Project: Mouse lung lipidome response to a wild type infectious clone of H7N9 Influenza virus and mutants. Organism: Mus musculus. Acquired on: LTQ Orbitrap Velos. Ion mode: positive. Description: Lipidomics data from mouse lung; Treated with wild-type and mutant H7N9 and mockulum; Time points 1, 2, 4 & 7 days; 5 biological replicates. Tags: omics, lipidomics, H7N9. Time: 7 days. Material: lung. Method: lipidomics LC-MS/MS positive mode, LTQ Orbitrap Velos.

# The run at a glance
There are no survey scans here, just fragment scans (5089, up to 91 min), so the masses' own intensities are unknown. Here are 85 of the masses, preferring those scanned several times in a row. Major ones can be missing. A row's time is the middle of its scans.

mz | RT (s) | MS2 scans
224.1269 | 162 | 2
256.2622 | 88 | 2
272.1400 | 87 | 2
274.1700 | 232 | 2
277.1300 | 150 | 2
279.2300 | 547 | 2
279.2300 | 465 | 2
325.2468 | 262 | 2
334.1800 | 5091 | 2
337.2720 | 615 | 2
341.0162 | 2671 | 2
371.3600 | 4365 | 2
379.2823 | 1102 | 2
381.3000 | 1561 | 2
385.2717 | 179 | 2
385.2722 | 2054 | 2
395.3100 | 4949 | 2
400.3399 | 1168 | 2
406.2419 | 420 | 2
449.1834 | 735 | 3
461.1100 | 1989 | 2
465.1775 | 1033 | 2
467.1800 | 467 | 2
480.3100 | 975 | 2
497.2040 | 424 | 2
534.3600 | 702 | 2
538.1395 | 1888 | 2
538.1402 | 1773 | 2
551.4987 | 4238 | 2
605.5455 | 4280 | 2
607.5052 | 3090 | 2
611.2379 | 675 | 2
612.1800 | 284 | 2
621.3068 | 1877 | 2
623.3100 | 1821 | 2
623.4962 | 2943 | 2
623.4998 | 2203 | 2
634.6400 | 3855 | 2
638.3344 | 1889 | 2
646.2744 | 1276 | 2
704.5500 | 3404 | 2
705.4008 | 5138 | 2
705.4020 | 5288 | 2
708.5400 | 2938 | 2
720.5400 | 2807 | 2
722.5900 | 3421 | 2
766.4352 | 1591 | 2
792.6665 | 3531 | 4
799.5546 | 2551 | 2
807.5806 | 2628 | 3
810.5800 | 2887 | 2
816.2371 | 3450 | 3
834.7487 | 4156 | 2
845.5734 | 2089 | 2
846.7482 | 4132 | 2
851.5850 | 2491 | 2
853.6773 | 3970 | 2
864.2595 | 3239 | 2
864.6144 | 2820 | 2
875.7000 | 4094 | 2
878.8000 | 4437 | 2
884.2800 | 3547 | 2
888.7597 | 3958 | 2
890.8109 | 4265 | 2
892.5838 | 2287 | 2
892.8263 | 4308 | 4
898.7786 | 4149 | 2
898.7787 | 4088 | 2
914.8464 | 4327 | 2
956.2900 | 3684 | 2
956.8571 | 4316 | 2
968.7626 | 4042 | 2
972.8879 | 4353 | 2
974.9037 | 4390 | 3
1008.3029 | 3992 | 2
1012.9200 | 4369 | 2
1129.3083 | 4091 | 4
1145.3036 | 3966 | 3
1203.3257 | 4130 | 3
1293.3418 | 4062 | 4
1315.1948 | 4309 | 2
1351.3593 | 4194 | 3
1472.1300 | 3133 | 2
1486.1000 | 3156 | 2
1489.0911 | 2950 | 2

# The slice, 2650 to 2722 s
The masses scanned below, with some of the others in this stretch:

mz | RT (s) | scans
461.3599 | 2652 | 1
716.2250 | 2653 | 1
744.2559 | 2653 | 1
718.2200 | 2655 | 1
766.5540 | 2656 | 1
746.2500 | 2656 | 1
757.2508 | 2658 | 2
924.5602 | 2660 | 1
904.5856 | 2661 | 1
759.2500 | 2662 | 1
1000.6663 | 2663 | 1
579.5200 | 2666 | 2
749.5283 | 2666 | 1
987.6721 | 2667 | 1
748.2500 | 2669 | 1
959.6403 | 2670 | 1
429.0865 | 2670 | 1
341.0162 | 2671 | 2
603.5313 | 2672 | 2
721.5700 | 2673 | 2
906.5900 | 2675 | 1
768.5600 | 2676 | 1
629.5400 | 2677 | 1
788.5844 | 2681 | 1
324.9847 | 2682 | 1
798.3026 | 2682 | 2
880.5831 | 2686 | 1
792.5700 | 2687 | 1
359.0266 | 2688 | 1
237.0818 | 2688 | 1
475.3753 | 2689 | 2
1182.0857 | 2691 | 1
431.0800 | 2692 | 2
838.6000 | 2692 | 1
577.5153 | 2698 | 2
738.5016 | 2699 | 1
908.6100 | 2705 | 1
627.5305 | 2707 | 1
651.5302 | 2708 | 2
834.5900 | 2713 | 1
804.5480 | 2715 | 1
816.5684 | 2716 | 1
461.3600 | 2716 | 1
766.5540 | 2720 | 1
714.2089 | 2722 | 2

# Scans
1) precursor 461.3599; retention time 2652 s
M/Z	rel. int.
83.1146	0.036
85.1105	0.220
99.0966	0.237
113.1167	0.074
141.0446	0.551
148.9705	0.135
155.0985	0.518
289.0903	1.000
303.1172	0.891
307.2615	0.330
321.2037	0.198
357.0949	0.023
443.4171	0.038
The ion is C29H49O4+. This scan alone may not settle the call. Much of the strong signal is not assigned to this ion.

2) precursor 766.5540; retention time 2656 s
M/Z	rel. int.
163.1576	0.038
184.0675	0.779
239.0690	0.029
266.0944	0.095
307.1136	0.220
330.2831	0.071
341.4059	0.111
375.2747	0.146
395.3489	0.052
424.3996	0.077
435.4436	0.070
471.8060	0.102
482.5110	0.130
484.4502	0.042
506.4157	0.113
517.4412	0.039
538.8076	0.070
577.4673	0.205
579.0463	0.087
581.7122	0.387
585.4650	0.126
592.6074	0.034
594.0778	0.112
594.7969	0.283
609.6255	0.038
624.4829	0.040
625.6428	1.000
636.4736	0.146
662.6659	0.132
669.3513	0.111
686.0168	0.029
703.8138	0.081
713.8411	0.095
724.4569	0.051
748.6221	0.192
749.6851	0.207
Best ion formula, uncertain: C40H81NO10P+. Much of the strong signal is not assigned to this ion.

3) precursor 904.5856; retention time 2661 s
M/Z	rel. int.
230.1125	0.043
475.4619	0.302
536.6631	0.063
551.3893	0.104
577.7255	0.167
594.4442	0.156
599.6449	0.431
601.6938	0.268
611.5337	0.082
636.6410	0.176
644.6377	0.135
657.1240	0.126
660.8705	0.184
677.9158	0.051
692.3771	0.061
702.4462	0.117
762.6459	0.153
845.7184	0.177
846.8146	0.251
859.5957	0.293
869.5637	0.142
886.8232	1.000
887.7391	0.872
Best ion formula, uncertain: C47H87NO13P+. Much of the strong signal is not assigned to this ion.

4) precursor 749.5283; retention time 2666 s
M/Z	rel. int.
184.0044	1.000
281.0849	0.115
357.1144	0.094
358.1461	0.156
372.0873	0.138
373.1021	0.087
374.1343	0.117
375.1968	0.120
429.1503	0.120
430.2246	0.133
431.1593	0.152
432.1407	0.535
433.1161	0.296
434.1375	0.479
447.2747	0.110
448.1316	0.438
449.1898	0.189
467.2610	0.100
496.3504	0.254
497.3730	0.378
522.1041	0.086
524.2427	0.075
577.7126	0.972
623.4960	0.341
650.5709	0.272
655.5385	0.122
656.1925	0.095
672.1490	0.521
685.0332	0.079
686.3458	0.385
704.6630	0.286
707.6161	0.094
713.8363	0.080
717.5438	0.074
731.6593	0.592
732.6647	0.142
Best ion formula, uncertain: C40H78O10P+. This ion alone may not settle the call. Much of the strong signal is not assigned to this ion.

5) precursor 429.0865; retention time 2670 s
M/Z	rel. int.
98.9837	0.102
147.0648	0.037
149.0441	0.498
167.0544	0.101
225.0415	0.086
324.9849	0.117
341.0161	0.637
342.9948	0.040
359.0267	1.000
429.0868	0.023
Reads as siloxane background ion. Estimated probability 0.95.

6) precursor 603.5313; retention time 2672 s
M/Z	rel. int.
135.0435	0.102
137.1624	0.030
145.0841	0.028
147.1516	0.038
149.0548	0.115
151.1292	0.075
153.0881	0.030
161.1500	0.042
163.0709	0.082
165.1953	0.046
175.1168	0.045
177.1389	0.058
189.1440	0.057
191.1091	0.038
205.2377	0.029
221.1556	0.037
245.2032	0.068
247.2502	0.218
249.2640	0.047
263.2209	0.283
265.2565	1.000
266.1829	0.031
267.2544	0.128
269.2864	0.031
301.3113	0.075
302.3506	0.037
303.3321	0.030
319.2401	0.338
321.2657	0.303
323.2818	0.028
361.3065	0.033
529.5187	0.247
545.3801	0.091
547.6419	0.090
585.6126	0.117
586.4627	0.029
Best ion formula, uncertain: C39H71O4+.

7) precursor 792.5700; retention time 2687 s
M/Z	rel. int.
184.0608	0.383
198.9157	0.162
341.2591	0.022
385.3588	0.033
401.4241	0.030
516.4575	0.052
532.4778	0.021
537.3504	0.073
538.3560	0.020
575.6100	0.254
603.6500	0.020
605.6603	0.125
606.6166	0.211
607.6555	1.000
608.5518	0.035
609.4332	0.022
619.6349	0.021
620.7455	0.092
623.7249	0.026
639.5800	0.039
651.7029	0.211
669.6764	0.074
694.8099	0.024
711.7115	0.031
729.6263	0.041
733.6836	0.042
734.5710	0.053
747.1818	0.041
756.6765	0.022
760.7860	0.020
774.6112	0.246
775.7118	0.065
Best ion formula, uncertain: C42H83NO10P+. Much of the strong signal is not assigned to this ion.

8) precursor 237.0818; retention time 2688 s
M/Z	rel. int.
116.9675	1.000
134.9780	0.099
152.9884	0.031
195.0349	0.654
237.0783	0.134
Reads as inorganic or metal-containing ion. Estimated probability 0.93.

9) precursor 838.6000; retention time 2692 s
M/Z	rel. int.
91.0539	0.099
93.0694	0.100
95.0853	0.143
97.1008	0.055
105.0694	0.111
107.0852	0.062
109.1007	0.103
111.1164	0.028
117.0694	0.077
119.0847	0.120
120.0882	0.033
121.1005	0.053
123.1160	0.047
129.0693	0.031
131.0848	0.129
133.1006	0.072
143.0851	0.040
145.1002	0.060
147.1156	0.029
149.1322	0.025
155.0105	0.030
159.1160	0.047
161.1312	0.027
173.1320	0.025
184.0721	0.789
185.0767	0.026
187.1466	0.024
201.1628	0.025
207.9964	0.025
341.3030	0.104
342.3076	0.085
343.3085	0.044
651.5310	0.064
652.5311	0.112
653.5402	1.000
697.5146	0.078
Small ions: 145.1002 C11H13+, 133.1006 C10H13+, 131.0848 C10H11+, 121.1005 C9H13+, 119.0847 C9H11+, 117.0694 C9H9+, 109.1007 C8H13+, 107.0852 C8H11+, 105.0694 C8H9+, 97.1008 C7H13+, 95.0853 C7H11+, 93.0694 C7H9+, 91.0539 C7H7+.

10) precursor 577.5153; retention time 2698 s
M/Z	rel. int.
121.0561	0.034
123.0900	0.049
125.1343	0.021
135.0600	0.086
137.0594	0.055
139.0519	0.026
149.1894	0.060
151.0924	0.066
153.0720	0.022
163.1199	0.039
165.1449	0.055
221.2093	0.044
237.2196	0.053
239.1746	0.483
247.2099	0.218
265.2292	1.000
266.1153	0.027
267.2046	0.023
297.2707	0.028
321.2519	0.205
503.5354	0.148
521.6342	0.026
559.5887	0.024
The ion is C37H69O4+. This scan alone may not settle the call. Much of the strong signal is not assigned to this ion.

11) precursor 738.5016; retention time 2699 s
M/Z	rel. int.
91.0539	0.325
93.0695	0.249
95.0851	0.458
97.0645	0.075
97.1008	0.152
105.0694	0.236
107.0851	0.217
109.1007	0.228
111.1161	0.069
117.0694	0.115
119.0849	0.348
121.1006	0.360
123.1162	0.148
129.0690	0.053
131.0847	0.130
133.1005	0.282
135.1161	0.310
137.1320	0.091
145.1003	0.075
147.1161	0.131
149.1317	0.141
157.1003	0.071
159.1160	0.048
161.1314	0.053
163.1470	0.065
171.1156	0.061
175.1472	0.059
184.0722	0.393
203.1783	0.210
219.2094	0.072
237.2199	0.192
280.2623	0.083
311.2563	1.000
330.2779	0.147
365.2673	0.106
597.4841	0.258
The ion is C41H73NO8P+. Estimated probability 1.00. Class: Glycerophospholipids.
Peak formulas, by exact mass: 91.0539: C7H7+; 93.0695: C7H9+; 95.0851: C7H11+; 97.0645: C6H9O+; 97.1008: C7H13+; 105.0694: C8H9+; 107.0851: C8H11+; 109.1007: C8H13+; 111.1161: C8H15+; 117.0694: C9H9+; 119.0849: C9H11+; 121.1006: C9H13+; 123.1162: C9H15+; 129.0690: C10H9+; 131.0847: C10H11+; 133.1005: C10H13+; 135.1161: C10H15+; 137.1320: C10H17+; 145.1003: C11H13+; 147.1161: C11H15+; 149.1317: C11H17+; 157.1003: C12H13+; 159.1160: C12H15+; 161.1314: C12H17+; 163.1470: C12H19+; 171.1156: C13H15+; 175.1472: C13H19+; 184.0722: C5H15NO4P+; 203.1783: C15H23+; 219.2094: C16H27+; 237.2199: C16H29O+; 280.2623: C18H34NO+; 311.2563: C19H35O3+; 330.2779: C22H36NO+; 365.2673: C22H37O4+; 597.4841: C39H65O4+

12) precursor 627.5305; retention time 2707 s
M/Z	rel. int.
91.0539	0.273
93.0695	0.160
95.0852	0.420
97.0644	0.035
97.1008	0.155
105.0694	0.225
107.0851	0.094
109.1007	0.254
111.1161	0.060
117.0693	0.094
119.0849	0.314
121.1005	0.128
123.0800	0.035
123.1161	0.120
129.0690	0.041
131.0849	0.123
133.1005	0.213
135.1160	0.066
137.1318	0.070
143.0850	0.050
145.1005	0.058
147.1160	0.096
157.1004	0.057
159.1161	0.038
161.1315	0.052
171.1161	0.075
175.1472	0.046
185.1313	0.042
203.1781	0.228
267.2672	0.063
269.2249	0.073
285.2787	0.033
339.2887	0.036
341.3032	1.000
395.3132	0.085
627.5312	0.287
Best ion formula, uncertain: C41H71O4+.
Peak formulas, by exact mass: 91.0539: C7H7+; 93.0695: C7H9+; 95.0852: C7H11+; 97.1008: C7H13+; 105.0694: C8H9+; 107.0851: C8H11+; 109.1007: C8H13+; 111.1161: C8H15+; 117.0693: C9H9+; 119.0849: C9H11+; 121.1005: C9H13+; 123.1161: C9H15+; 129.0690: C10H9+; 131.0849: C10H11+; 133.1005: C10H13+; 135.1160: C10H15+; 137.1318: C10H17+; 143.0850: C11H11+; 145.1005: C11H13+; 147.1160: C11H15+; 157.1004: C12H13+; 161.1315: C12H17+; 171.1161: C13H15+; 175.1472: C13H19+; 185.1313: C14H17+; 203.1781: C15H23+; 267.2672: C18H35O+; 269.2249: C20H29+; 341.3032: C21H41O3+; 395.3132: C24H43O4+; 627.5312: C41H71O4+ precursor

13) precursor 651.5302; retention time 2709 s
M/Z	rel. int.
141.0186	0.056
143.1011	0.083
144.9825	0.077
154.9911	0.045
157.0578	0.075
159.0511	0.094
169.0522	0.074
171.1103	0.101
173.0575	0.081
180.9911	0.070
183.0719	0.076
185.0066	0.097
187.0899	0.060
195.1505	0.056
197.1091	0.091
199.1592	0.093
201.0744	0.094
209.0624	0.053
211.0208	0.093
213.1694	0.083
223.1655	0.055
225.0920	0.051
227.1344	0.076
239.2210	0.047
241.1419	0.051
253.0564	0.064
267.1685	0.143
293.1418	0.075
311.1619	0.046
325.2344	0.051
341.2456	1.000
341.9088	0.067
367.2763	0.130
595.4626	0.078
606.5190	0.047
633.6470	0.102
C43H71O4+; most likely C43H72O5 as [M+H-H2O]+. No structure assigned. Estimated probability 0.88. Class: Glycerolipids. This scan alone may not settle the call.
Peak formulas, by exact mass: 141.0186: C6H5O4+; 241.1419: C13H21O4+; 311.1619: C20H23O3+; 325.2344: C19H33O4+; 341.2456: C23H33O2+

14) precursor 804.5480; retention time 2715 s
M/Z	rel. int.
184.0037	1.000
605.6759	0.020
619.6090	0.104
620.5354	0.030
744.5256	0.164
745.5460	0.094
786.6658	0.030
Best ion formula, uncertain: C46H79NO8P+.

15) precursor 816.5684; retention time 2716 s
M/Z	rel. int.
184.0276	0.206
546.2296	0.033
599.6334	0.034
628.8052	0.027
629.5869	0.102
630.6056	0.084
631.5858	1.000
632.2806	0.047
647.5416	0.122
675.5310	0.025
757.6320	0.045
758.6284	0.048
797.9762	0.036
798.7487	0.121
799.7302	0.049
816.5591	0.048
Best ion formula, uncertain: C44H83NO10P+. This scan alone may not settle the call. Estimated probability 0.73.
Peak formulas, by exact mass: 184.0276: C8H9O3P+•; 629.5869: C42H77O3+; 631.5858: C38H79O6+

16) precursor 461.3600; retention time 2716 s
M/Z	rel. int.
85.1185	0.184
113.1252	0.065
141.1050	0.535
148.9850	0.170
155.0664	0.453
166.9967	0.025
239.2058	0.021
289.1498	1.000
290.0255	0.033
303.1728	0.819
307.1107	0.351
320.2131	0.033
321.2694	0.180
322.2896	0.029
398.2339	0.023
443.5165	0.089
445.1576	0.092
Best ion formula, uncertain: C29H49O4+. This ion alone may not settle the call. Much of the strong signal is not assigned to this ion.

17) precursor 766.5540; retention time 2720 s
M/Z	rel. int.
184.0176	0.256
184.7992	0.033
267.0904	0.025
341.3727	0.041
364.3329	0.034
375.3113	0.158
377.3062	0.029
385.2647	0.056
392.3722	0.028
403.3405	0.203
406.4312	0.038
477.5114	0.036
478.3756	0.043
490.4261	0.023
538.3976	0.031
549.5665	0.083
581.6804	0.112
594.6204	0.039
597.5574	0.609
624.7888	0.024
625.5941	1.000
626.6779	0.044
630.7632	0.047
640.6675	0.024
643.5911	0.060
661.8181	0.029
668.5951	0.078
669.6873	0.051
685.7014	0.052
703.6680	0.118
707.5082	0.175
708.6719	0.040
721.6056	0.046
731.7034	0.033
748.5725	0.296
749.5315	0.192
Best ion formula, uncertain: C40H81NO10P+. This scan alone may not settle the call.

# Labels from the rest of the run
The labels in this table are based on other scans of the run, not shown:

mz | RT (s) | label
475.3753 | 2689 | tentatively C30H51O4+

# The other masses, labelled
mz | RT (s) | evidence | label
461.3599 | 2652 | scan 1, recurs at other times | probably C29H49O4+ (the spectrum may be mixed) (perhaps background, or a peak's tail)
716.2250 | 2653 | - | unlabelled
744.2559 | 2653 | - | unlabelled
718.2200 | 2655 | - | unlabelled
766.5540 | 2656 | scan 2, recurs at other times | tentatively C40H81NO10P+ (the spectrum may be mixed) (perhaps background, or a peak's tail)
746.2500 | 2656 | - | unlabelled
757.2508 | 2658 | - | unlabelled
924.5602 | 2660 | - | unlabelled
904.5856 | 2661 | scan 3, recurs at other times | tentatively C47H87NO13P+ (the spectrum may be mixed) (perhaps background, or a peak's tail)
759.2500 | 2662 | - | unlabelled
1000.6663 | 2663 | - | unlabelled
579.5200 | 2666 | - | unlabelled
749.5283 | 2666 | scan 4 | tentatively C40H78O10P+ (the spectrum may be mixed)
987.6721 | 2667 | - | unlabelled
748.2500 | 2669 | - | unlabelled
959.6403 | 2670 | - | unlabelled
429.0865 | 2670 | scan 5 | probably a siloxane background ion
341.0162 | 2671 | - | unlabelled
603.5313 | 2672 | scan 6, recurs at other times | tentatively C39H71O4+ (perhaps background, or a peak's tail)
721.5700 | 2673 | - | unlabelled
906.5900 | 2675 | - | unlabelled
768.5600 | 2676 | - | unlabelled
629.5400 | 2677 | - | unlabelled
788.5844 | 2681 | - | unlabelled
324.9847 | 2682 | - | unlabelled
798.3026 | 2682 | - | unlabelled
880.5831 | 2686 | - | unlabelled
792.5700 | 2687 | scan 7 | tentatively C42H83NO10P+ (the spectrum may be mixed)
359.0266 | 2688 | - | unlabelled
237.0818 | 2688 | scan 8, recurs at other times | probably an inorganic or metal-containing ion (perhaps background, or a peak's tail)
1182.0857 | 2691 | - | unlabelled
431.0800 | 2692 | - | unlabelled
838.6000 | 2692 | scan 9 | unlabelled
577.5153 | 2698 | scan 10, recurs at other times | probably C37H69O4+ (the spectrum may be mixed) (perhaps background, or a peak's tail)
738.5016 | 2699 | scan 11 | C41H73NO8P+
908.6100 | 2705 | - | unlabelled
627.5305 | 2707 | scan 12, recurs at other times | tentatively C41H71O4+ (perhaps background, or a peak's tail)
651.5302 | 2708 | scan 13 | probably C43H72O5 [M+H-H2O]+
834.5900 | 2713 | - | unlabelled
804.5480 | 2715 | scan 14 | tentatively C46H79NO8P+
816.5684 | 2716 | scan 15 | tentatively C44H83NO10P+
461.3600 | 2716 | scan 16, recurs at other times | tentatively C29H49O4+ (the spectrum may be mixed) (perhaps background, or a peak's tail)
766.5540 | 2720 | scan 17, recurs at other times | tentatively C40H81NO10P+ (perhaps background, or a peak's tail)
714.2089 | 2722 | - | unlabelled